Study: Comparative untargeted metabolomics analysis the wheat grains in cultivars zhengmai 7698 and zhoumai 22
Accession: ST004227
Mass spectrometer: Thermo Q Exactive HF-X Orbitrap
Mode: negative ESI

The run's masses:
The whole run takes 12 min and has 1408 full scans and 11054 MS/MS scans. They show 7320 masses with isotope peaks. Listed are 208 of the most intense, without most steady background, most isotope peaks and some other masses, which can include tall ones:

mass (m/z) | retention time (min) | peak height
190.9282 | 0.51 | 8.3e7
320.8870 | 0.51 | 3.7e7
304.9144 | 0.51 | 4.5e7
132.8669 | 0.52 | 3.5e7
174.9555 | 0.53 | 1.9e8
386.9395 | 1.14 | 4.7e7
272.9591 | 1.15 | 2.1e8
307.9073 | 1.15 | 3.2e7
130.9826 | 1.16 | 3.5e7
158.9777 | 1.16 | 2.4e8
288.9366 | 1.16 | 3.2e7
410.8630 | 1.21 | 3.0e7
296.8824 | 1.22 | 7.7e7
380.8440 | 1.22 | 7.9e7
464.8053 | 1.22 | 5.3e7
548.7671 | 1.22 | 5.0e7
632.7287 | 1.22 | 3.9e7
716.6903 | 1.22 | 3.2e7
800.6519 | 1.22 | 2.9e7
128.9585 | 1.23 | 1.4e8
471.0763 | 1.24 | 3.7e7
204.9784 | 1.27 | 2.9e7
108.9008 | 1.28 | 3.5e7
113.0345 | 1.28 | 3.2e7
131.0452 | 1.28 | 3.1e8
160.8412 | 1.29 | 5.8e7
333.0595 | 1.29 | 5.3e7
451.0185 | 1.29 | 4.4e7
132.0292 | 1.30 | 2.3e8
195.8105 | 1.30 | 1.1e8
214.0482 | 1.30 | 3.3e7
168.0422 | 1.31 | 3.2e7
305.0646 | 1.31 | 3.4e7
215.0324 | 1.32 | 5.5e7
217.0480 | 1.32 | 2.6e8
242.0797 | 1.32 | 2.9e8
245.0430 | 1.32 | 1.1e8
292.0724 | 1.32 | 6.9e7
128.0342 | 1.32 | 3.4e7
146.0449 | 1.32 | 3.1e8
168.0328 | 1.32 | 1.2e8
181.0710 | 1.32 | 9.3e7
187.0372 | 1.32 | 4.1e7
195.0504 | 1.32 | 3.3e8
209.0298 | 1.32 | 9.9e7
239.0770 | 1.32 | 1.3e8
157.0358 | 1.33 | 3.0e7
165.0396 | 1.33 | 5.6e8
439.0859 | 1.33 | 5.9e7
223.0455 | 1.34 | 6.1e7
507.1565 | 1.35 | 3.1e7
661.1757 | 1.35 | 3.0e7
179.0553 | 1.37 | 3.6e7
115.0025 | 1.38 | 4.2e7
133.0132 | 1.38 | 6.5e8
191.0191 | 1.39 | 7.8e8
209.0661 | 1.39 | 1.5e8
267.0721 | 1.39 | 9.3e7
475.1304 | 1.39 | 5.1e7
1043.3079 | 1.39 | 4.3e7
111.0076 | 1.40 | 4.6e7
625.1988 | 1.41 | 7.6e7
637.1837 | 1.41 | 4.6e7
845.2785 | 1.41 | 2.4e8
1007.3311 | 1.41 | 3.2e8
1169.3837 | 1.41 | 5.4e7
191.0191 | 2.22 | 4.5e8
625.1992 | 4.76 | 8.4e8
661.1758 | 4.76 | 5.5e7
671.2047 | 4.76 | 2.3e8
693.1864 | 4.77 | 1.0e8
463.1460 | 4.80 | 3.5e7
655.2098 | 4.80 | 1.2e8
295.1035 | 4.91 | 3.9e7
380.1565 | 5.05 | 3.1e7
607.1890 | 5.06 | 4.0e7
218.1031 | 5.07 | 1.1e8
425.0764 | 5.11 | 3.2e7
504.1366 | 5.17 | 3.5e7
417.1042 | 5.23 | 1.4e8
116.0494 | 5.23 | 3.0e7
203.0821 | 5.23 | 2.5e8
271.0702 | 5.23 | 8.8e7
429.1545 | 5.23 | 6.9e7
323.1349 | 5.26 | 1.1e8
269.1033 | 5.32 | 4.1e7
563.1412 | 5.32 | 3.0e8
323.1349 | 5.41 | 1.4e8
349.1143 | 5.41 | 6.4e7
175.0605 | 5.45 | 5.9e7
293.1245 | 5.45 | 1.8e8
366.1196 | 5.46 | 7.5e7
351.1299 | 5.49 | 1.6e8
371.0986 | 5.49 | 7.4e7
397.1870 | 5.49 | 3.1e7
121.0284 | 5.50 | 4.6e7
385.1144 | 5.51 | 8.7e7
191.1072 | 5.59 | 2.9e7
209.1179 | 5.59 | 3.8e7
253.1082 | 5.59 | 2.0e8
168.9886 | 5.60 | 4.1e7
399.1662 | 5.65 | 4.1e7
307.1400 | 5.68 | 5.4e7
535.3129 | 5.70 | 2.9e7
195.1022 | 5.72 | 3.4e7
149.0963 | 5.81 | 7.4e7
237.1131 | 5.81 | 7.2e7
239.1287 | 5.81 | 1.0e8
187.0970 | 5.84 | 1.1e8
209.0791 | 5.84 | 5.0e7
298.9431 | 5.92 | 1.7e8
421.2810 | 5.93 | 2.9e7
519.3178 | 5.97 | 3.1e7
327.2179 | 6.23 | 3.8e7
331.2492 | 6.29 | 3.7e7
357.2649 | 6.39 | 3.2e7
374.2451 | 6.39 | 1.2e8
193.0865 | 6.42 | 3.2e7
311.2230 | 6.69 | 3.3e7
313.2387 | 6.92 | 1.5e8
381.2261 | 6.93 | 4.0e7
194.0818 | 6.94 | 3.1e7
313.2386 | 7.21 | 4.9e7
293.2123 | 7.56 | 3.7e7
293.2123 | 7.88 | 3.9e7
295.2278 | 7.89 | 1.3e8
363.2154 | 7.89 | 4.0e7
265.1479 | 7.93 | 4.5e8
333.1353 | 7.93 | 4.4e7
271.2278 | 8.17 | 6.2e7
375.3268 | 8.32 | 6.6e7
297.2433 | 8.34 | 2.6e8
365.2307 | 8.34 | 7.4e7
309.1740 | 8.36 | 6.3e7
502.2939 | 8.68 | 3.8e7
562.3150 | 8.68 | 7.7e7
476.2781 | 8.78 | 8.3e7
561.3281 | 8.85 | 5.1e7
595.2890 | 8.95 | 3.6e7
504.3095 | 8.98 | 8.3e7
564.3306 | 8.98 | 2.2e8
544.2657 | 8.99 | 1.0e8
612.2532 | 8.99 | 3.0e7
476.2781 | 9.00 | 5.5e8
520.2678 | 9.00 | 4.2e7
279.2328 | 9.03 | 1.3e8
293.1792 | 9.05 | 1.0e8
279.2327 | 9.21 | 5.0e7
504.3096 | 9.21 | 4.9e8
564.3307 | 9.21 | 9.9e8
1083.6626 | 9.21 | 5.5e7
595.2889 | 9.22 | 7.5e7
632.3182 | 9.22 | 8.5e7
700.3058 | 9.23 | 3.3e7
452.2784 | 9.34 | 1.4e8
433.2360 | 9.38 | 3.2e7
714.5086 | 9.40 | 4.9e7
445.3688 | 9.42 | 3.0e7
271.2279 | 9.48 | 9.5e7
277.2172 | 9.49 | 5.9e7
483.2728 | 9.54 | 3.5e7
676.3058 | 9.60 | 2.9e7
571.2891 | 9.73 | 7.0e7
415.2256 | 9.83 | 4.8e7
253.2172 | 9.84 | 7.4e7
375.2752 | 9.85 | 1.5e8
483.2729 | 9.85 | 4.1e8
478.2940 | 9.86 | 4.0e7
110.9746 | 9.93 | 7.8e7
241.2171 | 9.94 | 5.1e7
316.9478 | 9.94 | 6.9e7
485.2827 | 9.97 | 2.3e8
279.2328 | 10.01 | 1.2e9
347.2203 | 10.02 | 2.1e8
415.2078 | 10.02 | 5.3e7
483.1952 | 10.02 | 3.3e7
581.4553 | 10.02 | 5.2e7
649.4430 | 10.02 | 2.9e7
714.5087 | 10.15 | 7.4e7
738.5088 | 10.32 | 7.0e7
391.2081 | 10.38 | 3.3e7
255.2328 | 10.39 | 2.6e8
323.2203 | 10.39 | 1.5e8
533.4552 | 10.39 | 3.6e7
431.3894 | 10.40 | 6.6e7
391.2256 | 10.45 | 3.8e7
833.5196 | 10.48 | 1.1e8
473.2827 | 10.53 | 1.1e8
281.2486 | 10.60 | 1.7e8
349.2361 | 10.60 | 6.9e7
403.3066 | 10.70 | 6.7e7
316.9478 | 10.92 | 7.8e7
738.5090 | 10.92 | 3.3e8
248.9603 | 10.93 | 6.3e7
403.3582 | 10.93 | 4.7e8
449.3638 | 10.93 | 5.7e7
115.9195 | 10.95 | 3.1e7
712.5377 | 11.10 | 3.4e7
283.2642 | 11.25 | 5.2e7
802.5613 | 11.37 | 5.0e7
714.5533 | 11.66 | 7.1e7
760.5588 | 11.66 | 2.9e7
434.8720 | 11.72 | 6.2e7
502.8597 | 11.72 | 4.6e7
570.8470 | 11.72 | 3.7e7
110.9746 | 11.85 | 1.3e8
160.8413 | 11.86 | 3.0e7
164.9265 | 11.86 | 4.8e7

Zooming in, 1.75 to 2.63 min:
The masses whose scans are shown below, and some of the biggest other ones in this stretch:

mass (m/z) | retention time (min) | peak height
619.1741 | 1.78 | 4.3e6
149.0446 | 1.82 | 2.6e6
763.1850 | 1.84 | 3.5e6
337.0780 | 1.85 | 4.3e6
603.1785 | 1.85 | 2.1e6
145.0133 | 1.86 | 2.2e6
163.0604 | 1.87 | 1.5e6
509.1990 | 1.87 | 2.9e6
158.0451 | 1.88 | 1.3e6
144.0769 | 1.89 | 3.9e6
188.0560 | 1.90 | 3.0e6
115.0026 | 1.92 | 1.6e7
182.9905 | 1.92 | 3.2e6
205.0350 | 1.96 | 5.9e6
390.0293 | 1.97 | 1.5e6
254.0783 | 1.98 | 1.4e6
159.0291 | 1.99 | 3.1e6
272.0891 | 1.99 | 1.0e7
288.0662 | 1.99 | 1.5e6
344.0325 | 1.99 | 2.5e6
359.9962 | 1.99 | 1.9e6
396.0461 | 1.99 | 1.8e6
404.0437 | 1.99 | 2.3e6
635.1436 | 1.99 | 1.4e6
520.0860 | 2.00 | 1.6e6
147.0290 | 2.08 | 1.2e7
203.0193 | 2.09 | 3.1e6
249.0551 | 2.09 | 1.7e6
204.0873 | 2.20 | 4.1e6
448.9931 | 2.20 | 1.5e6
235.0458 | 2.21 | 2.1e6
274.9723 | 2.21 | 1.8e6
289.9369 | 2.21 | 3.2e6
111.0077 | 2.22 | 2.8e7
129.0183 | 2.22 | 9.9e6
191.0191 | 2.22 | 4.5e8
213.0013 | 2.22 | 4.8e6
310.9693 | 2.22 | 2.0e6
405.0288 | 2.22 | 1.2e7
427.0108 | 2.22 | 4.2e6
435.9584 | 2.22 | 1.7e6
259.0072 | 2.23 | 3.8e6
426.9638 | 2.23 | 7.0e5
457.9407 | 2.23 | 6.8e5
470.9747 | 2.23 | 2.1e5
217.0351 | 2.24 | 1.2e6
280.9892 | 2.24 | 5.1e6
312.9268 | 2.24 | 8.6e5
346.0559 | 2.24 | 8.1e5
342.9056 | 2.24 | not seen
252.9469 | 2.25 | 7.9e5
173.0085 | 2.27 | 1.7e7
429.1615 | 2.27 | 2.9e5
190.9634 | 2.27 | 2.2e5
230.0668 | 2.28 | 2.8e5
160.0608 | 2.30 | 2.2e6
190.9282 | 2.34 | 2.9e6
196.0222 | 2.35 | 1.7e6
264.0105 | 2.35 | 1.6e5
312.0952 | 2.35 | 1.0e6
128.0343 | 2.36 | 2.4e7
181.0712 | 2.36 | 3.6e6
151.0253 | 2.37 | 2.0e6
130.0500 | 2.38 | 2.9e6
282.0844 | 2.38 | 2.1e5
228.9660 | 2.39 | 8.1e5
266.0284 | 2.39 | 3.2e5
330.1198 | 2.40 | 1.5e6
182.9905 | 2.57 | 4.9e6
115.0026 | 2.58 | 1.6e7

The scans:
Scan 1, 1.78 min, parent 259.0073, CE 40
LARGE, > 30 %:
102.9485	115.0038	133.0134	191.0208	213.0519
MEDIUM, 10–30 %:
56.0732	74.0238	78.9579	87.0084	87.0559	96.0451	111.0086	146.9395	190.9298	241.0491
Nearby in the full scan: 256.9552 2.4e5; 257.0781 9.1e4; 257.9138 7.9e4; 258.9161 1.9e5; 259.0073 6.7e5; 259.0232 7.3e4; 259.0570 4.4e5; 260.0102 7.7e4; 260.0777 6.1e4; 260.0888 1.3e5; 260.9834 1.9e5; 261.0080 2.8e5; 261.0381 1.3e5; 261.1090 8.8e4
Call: Tentative composition C7H8NaO9-. This ion alone may not settle the call. The spectrum may be mixed.

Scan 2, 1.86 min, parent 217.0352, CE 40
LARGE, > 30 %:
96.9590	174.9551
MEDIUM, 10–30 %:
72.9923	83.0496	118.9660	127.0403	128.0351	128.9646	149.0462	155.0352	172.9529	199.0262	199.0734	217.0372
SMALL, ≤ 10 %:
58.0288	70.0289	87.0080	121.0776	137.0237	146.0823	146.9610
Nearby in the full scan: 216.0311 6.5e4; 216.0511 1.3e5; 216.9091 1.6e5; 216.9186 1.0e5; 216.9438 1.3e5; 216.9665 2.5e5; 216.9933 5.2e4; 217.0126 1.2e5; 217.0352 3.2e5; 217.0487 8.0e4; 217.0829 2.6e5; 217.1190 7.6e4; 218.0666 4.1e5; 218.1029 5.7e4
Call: Tentative composition C8H9O7-. This ion alone may not settle the call. Some main peaks are unassigned, so the spectrum may be mixed. The spectrum may be mixed.

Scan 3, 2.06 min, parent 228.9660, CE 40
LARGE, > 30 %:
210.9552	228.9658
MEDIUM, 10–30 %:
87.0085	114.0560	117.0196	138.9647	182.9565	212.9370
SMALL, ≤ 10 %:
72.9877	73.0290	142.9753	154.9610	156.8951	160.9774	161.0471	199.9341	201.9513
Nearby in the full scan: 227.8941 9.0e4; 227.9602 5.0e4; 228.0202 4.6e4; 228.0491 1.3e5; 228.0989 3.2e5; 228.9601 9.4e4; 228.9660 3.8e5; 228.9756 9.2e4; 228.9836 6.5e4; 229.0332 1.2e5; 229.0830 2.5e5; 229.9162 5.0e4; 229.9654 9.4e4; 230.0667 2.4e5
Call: Reads as inorganic or metal-containing ion. The spectrum may be mixed.

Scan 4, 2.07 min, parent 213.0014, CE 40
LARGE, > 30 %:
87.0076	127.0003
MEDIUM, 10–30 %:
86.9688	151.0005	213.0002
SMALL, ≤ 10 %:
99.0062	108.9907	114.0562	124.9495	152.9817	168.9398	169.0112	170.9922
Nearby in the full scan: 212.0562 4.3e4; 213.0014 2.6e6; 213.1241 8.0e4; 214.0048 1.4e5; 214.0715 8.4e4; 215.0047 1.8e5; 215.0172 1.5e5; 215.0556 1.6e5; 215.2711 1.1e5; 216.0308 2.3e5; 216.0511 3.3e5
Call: [M+Na-2H]- of C6H8O7, probably Citric acid, O=C(O)CC(O)(CC(=O)O)C(=O)O. Class: Carboxylic acids and derivatives. This ion alone may not settle the call.
Peak formulas, by exact mass:
  m/z 87.0076 C3H3O3-
  m/z 127.0003 C3H4NaO4-
  m/z 151.0005 C5H4NaO4-
  m/z 169.0112 C5H6NaO5-
  m/z 213.0002 C6H6NaO7- (precursor)

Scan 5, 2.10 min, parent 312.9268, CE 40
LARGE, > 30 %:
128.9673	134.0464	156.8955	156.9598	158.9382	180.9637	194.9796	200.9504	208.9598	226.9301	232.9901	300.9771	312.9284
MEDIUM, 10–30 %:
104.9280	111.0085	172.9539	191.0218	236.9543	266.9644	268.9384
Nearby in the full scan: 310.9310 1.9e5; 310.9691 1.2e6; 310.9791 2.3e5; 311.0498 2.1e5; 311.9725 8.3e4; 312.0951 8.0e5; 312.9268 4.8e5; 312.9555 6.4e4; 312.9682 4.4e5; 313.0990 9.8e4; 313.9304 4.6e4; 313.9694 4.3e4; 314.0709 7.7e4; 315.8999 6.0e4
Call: Reads as inorganic or metal-containing ion. The spectrum may be mixed.

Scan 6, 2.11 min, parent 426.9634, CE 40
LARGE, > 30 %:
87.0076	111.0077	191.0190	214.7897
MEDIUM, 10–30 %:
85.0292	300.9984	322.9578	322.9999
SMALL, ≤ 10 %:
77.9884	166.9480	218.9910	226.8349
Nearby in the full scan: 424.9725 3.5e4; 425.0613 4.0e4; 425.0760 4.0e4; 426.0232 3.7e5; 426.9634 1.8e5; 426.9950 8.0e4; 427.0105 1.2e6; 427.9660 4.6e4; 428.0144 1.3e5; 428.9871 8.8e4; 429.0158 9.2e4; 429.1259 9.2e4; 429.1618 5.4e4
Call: No confident formula. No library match. The spectrum may be mixed.

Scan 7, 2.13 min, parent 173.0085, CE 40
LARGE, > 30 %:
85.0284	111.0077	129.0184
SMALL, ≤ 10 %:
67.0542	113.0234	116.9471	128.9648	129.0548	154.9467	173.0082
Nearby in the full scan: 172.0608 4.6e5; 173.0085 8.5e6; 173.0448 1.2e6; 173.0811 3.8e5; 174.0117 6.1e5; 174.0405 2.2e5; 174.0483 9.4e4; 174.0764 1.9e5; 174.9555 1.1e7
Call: [M-H]- of C6H6O6, probably Aconitic acid, O=C(O)C=C(CC(=O)O)C(=O)O. Class: Carboxylic acids and derivatives.
Peak formulas, by exact mass:
  m/z 85.0284 C4H5O2-
  m/z 111.0077 C5H3O3-
  m/z 129.0184 C5H5O4-
  m/z 173.0082 C6H5O6- (precursor)
Ranked candidates for C6H6O6 [M-H]-:
  Aconitic acid, O=C(O)C=C(CC(=O)O)C(=O)O 86%
  other 14%

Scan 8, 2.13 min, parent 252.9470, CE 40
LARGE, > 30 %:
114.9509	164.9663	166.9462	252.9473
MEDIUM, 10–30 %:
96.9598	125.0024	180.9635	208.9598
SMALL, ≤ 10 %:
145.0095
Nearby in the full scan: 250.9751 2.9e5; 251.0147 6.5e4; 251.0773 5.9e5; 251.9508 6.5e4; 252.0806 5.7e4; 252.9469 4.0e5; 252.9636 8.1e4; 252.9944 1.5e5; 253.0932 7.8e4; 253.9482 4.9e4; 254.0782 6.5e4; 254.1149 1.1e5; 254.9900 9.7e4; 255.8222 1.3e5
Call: Reads as inorganic or metal-containing ion.

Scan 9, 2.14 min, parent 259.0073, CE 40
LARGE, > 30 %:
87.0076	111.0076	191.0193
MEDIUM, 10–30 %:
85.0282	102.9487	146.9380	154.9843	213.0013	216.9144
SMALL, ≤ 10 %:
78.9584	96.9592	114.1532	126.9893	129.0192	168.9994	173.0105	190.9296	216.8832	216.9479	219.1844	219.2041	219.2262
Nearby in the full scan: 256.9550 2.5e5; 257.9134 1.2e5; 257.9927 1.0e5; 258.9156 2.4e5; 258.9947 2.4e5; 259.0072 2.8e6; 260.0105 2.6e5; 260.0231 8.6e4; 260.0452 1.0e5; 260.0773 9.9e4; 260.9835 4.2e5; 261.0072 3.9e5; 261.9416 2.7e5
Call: Elutes with scan 4, and the two masses fit one molecule, C6H8O7, as [M+Na-2H]- there and [M-H+HCOONa]- here. So this ion is probably C7H8NaO9-.
Peak formulas, by exact mass:
  m/z 85.0282 C4H5O2-
  m/z 87.0076 C3H3O3-
  m/z 111.0076 C5H3O3-
  m/z 129.0192 C5H5O4-
  m/z 191.0193 C6H7O7-

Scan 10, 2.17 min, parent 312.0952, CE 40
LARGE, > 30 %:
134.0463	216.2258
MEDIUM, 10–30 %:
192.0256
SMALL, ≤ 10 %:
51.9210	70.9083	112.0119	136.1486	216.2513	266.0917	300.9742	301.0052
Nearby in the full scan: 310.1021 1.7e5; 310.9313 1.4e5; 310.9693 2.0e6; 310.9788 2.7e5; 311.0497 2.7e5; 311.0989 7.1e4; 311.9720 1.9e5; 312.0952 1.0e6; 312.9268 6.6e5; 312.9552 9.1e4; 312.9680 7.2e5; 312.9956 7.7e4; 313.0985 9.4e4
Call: Tentative composition C11H14N5O6-. A better scan would help confirm this.
Peak formulas, by exact mass:
  m/z 134.0463 C5H4N5-
  m/z 192.0256 C4H6N3O6-

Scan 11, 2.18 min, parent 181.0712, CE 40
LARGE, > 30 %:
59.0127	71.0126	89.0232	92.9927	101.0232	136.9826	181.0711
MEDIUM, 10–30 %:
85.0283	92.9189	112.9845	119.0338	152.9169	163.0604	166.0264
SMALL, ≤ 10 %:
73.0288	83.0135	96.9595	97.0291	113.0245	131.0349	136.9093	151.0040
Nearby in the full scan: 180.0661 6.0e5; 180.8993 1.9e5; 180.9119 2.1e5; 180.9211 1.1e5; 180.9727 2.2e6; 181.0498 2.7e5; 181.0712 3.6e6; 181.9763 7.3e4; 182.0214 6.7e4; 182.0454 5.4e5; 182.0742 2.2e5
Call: Ion formula C6H13O6-; adduct and structure open.

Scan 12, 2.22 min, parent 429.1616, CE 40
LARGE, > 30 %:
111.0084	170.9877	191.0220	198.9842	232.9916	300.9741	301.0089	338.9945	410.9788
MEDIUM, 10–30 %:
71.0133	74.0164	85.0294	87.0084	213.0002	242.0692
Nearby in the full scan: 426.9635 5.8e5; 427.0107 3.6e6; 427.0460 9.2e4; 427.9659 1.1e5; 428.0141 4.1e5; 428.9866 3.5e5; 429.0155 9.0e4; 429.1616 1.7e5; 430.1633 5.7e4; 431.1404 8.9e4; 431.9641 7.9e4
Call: Tentative composition C16H29O13-. Some main peaks are unassigned, so the spectrum may be mixed. The spectrum may be mixed.

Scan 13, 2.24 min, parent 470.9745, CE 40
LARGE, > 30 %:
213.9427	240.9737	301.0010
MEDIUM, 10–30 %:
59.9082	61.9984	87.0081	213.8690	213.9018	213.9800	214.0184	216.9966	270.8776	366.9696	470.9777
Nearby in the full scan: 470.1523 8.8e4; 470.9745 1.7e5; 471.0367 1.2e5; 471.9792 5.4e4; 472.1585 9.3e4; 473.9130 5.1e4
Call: Reads as inorganic or metal-containing ion.

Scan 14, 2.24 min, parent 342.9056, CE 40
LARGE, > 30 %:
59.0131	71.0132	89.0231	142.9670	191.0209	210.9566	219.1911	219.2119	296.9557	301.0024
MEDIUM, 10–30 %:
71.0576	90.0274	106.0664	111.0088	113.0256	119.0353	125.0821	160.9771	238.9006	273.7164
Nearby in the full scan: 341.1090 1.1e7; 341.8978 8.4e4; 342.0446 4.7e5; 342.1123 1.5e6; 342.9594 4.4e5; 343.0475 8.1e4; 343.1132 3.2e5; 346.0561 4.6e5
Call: No confident formula. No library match.

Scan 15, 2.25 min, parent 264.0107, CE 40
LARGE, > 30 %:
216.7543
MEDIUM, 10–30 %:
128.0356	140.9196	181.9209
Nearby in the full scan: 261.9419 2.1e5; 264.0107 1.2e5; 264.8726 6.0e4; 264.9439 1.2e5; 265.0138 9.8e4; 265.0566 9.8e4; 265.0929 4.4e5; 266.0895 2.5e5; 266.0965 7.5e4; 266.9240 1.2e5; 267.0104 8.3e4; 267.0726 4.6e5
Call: Reads as inorganic or metal-containing ion.

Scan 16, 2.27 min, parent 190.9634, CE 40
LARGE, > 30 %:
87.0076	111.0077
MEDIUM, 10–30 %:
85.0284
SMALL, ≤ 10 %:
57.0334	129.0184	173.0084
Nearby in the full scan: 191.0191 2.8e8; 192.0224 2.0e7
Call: No confident formula. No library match. The spectrum may be mixed.

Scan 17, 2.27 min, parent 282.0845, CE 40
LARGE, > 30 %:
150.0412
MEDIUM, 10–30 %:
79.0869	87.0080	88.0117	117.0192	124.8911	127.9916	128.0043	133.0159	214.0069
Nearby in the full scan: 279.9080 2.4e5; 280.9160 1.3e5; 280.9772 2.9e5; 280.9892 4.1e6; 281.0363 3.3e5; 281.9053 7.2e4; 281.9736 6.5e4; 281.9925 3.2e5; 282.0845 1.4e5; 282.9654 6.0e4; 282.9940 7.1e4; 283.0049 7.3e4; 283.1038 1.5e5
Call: Losses from the precursor: C5H8O4 to 150.0412. No confident formula. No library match. The spectrum may be mixed.

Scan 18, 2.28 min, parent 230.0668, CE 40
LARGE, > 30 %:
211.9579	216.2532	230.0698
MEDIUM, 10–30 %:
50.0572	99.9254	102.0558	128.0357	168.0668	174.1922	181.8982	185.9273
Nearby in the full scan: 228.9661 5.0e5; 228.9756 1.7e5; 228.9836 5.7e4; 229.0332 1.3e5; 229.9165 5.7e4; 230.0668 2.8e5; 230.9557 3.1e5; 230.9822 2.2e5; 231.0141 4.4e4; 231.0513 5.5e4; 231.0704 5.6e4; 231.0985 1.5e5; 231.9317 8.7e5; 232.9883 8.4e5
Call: Tentative composition C9H12NO6-. This ion alone may not settle the call. Some main peaks are unassigned, so the spectrum may be mixed.

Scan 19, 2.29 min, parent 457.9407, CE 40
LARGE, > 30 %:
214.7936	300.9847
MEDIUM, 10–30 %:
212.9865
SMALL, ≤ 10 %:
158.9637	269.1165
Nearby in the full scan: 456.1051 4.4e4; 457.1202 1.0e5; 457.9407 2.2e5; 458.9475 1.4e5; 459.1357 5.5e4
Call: Reads as inorganic or metal-containing ion.

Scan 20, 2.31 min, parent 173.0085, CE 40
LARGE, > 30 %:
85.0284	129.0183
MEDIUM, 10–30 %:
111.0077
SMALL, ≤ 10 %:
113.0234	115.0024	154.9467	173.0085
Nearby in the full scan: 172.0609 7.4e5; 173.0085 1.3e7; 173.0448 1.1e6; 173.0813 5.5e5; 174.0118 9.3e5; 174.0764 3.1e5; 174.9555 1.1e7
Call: [M-H]- of C6H6O6, probably Aconitic acid, O=C(O)C=C(CC(=O)O)C(=O)O. Class: Carboxylic acids and derivatives.
Peak formulas, by exact mass:
  m/z 85.0284 C4H5O2-
  m/z 111.0077 C5H3O3-
  m/z 129.0183 C5H5O4-
  m/z 173.0085 C6H5O6- (precursor)
Ranked candidates for C6H6O6 [M-H]-:
  Aconitic acid, O=C(O)C=C(CC(=O)O)C(=O)O 88%
  other 12%

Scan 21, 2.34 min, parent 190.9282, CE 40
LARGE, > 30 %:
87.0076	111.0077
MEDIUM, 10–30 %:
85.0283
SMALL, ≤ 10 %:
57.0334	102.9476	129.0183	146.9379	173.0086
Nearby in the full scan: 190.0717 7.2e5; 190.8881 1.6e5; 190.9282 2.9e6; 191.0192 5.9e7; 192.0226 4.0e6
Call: No confident formula. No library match. The spectrum may be mixed.

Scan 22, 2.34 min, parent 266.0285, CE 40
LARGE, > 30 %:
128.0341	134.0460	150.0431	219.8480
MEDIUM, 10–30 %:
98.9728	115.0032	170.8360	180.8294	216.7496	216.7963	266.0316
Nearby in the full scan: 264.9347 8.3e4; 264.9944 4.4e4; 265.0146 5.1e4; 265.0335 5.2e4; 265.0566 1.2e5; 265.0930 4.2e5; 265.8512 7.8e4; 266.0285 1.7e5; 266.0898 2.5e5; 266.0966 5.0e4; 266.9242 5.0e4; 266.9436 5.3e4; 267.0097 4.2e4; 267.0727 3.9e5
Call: No confident formula. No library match. The spectrum may be mixed.

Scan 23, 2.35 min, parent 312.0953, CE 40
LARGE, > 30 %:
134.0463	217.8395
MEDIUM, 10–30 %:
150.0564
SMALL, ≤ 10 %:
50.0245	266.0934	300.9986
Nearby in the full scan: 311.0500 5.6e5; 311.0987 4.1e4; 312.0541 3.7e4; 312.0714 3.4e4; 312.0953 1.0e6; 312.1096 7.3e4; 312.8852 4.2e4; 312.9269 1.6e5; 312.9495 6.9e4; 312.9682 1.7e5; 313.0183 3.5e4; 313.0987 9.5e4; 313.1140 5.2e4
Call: Ion formula C11H14N5O6-; adduct and structure open.
Peak formulas, by exact mass:
  m/z 134.0463 C5H4N5-

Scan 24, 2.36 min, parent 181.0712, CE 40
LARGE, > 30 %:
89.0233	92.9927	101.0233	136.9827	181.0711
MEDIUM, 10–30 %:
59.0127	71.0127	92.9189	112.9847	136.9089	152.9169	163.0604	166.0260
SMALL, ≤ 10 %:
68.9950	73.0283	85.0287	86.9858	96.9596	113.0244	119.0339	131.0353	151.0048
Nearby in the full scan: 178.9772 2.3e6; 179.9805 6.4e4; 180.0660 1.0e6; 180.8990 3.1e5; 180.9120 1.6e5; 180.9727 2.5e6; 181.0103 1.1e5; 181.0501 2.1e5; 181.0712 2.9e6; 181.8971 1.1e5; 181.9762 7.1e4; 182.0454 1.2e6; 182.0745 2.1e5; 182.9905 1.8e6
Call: Ion formula C6H13O6-; adduct and structure open. The spectrum may be mixed.

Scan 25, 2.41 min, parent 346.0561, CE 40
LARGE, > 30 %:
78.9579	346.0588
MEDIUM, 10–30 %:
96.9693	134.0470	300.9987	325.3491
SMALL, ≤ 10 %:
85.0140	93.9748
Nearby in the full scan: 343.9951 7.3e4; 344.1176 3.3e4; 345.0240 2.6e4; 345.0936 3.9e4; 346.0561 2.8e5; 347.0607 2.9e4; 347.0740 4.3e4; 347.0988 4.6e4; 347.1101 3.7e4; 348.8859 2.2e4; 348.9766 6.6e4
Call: No confident formula. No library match.

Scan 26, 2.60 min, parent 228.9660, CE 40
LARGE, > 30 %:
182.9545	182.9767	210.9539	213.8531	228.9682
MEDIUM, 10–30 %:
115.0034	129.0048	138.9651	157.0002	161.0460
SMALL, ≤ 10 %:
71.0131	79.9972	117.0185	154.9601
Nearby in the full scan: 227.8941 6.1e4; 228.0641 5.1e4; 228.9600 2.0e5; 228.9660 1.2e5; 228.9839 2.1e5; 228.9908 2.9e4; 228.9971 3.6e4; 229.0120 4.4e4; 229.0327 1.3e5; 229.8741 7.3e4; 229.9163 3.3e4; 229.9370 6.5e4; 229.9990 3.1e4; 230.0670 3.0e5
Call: Reads as inorganic or metal-containing ion. A better scan would help confirm this. The spectrum may be mixed.

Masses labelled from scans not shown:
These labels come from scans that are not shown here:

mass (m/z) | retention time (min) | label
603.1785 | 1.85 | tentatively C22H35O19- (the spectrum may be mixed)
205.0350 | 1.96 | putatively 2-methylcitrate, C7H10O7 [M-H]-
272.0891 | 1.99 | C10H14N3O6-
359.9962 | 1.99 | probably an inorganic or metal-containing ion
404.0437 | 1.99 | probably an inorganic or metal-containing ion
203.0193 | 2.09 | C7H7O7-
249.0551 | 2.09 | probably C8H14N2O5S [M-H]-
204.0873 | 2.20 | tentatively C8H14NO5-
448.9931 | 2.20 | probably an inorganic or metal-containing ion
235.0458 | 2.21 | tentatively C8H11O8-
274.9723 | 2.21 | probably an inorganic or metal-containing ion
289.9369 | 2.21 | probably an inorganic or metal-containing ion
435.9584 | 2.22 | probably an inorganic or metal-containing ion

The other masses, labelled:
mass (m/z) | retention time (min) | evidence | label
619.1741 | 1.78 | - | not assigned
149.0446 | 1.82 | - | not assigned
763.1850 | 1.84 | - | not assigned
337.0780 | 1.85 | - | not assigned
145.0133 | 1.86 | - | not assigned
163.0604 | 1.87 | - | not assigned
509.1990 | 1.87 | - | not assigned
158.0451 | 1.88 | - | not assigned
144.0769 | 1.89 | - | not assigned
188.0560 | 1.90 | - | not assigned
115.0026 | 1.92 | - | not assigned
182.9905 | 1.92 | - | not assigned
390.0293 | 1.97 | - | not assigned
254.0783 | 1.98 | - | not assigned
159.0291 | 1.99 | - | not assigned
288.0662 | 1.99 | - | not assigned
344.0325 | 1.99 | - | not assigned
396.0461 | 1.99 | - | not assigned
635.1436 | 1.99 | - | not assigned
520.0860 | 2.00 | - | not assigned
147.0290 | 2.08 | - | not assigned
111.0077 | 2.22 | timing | probably an in-source fragment of the molecule that gives 173.0085 (likely Aconitic acid)
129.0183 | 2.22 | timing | probably an in-source fragment of the molecule that gives 173.0085 (likely Aconitic acid)
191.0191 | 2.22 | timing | probably [M-H]- of the molecule that gives 213.0013 (likely Citric acid)
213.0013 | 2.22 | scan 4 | likely Citric acid, C6H8O7 [M+Na-2H]-
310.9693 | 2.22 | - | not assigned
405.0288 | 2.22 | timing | probably [2M+Na-2H]- of the molecule that gives 213.0013 (likely Citric acid)
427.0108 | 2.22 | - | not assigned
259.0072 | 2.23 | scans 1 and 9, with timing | probably [M-H+HCOONa]- of the molecule that gives 213.0013 (likely Citric acid)
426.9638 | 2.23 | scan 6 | not assigned
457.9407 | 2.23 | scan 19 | probably an inorganic or metal-containing ion
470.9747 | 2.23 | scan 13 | probably an inorganic or metal-containing ion
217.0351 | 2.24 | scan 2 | tentatively C8H9O7- (the spectrum may be mixed)
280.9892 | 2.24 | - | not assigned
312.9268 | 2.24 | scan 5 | probably an inorganic or metal-containing ion
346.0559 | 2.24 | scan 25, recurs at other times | not assigned (perhaps background, or a peak's tail)
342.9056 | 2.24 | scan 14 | not assigned
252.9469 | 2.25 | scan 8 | probably an inorganic or metal-containing ion
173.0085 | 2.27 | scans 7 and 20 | likely Aconitic acid, C6H6O6 [M-H]-
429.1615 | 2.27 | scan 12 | tentatively C16H29O13- (the spectrum may be mixed)
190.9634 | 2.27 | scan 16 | not assigned
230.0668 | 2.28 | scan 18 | tentatively C9H12NO6- (the spectrum may be mixed)
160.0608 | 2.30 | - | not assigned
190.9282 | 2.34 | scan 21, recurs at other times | not assigned (perhaps background, or a peak's tail)
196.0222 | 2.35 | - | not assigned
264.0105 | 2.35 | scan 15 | probably an inorganic or metal-containing ion
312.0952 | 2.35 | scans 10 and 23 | tentatively C11H14N5O6-
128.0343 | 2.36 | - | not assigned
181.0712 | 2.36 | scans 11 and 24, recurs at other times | probably C6H13O6- (perhaps background, or a peak's tail)
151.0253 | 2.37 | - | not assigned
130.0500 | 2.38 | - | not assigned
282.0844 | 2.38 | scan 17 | not assigned
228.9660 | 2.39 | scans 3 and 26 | probably an inorganic or metal-containing ion
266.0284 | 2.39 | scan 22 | not assigned
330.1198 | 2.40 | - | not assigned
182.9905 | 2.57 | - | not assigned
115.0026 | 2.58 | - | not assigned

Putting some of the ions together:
- At 2.22 min, 4 masses probably come from one molecule, likely Citric acid (C6H8O7): 213.0013 [M+Na-2H]-, 191.0191 [M-H]-, 259.0072 [M-H+HCOONa]- and 405.0288 [2M+Na-2H]-.
- At 2.27 min, 3 masses probably come from one molecule, likely Aconitic acid (C6H6O6): 173.0085 [M-H]-, 111.0077 fragment and 129.0183 fragment.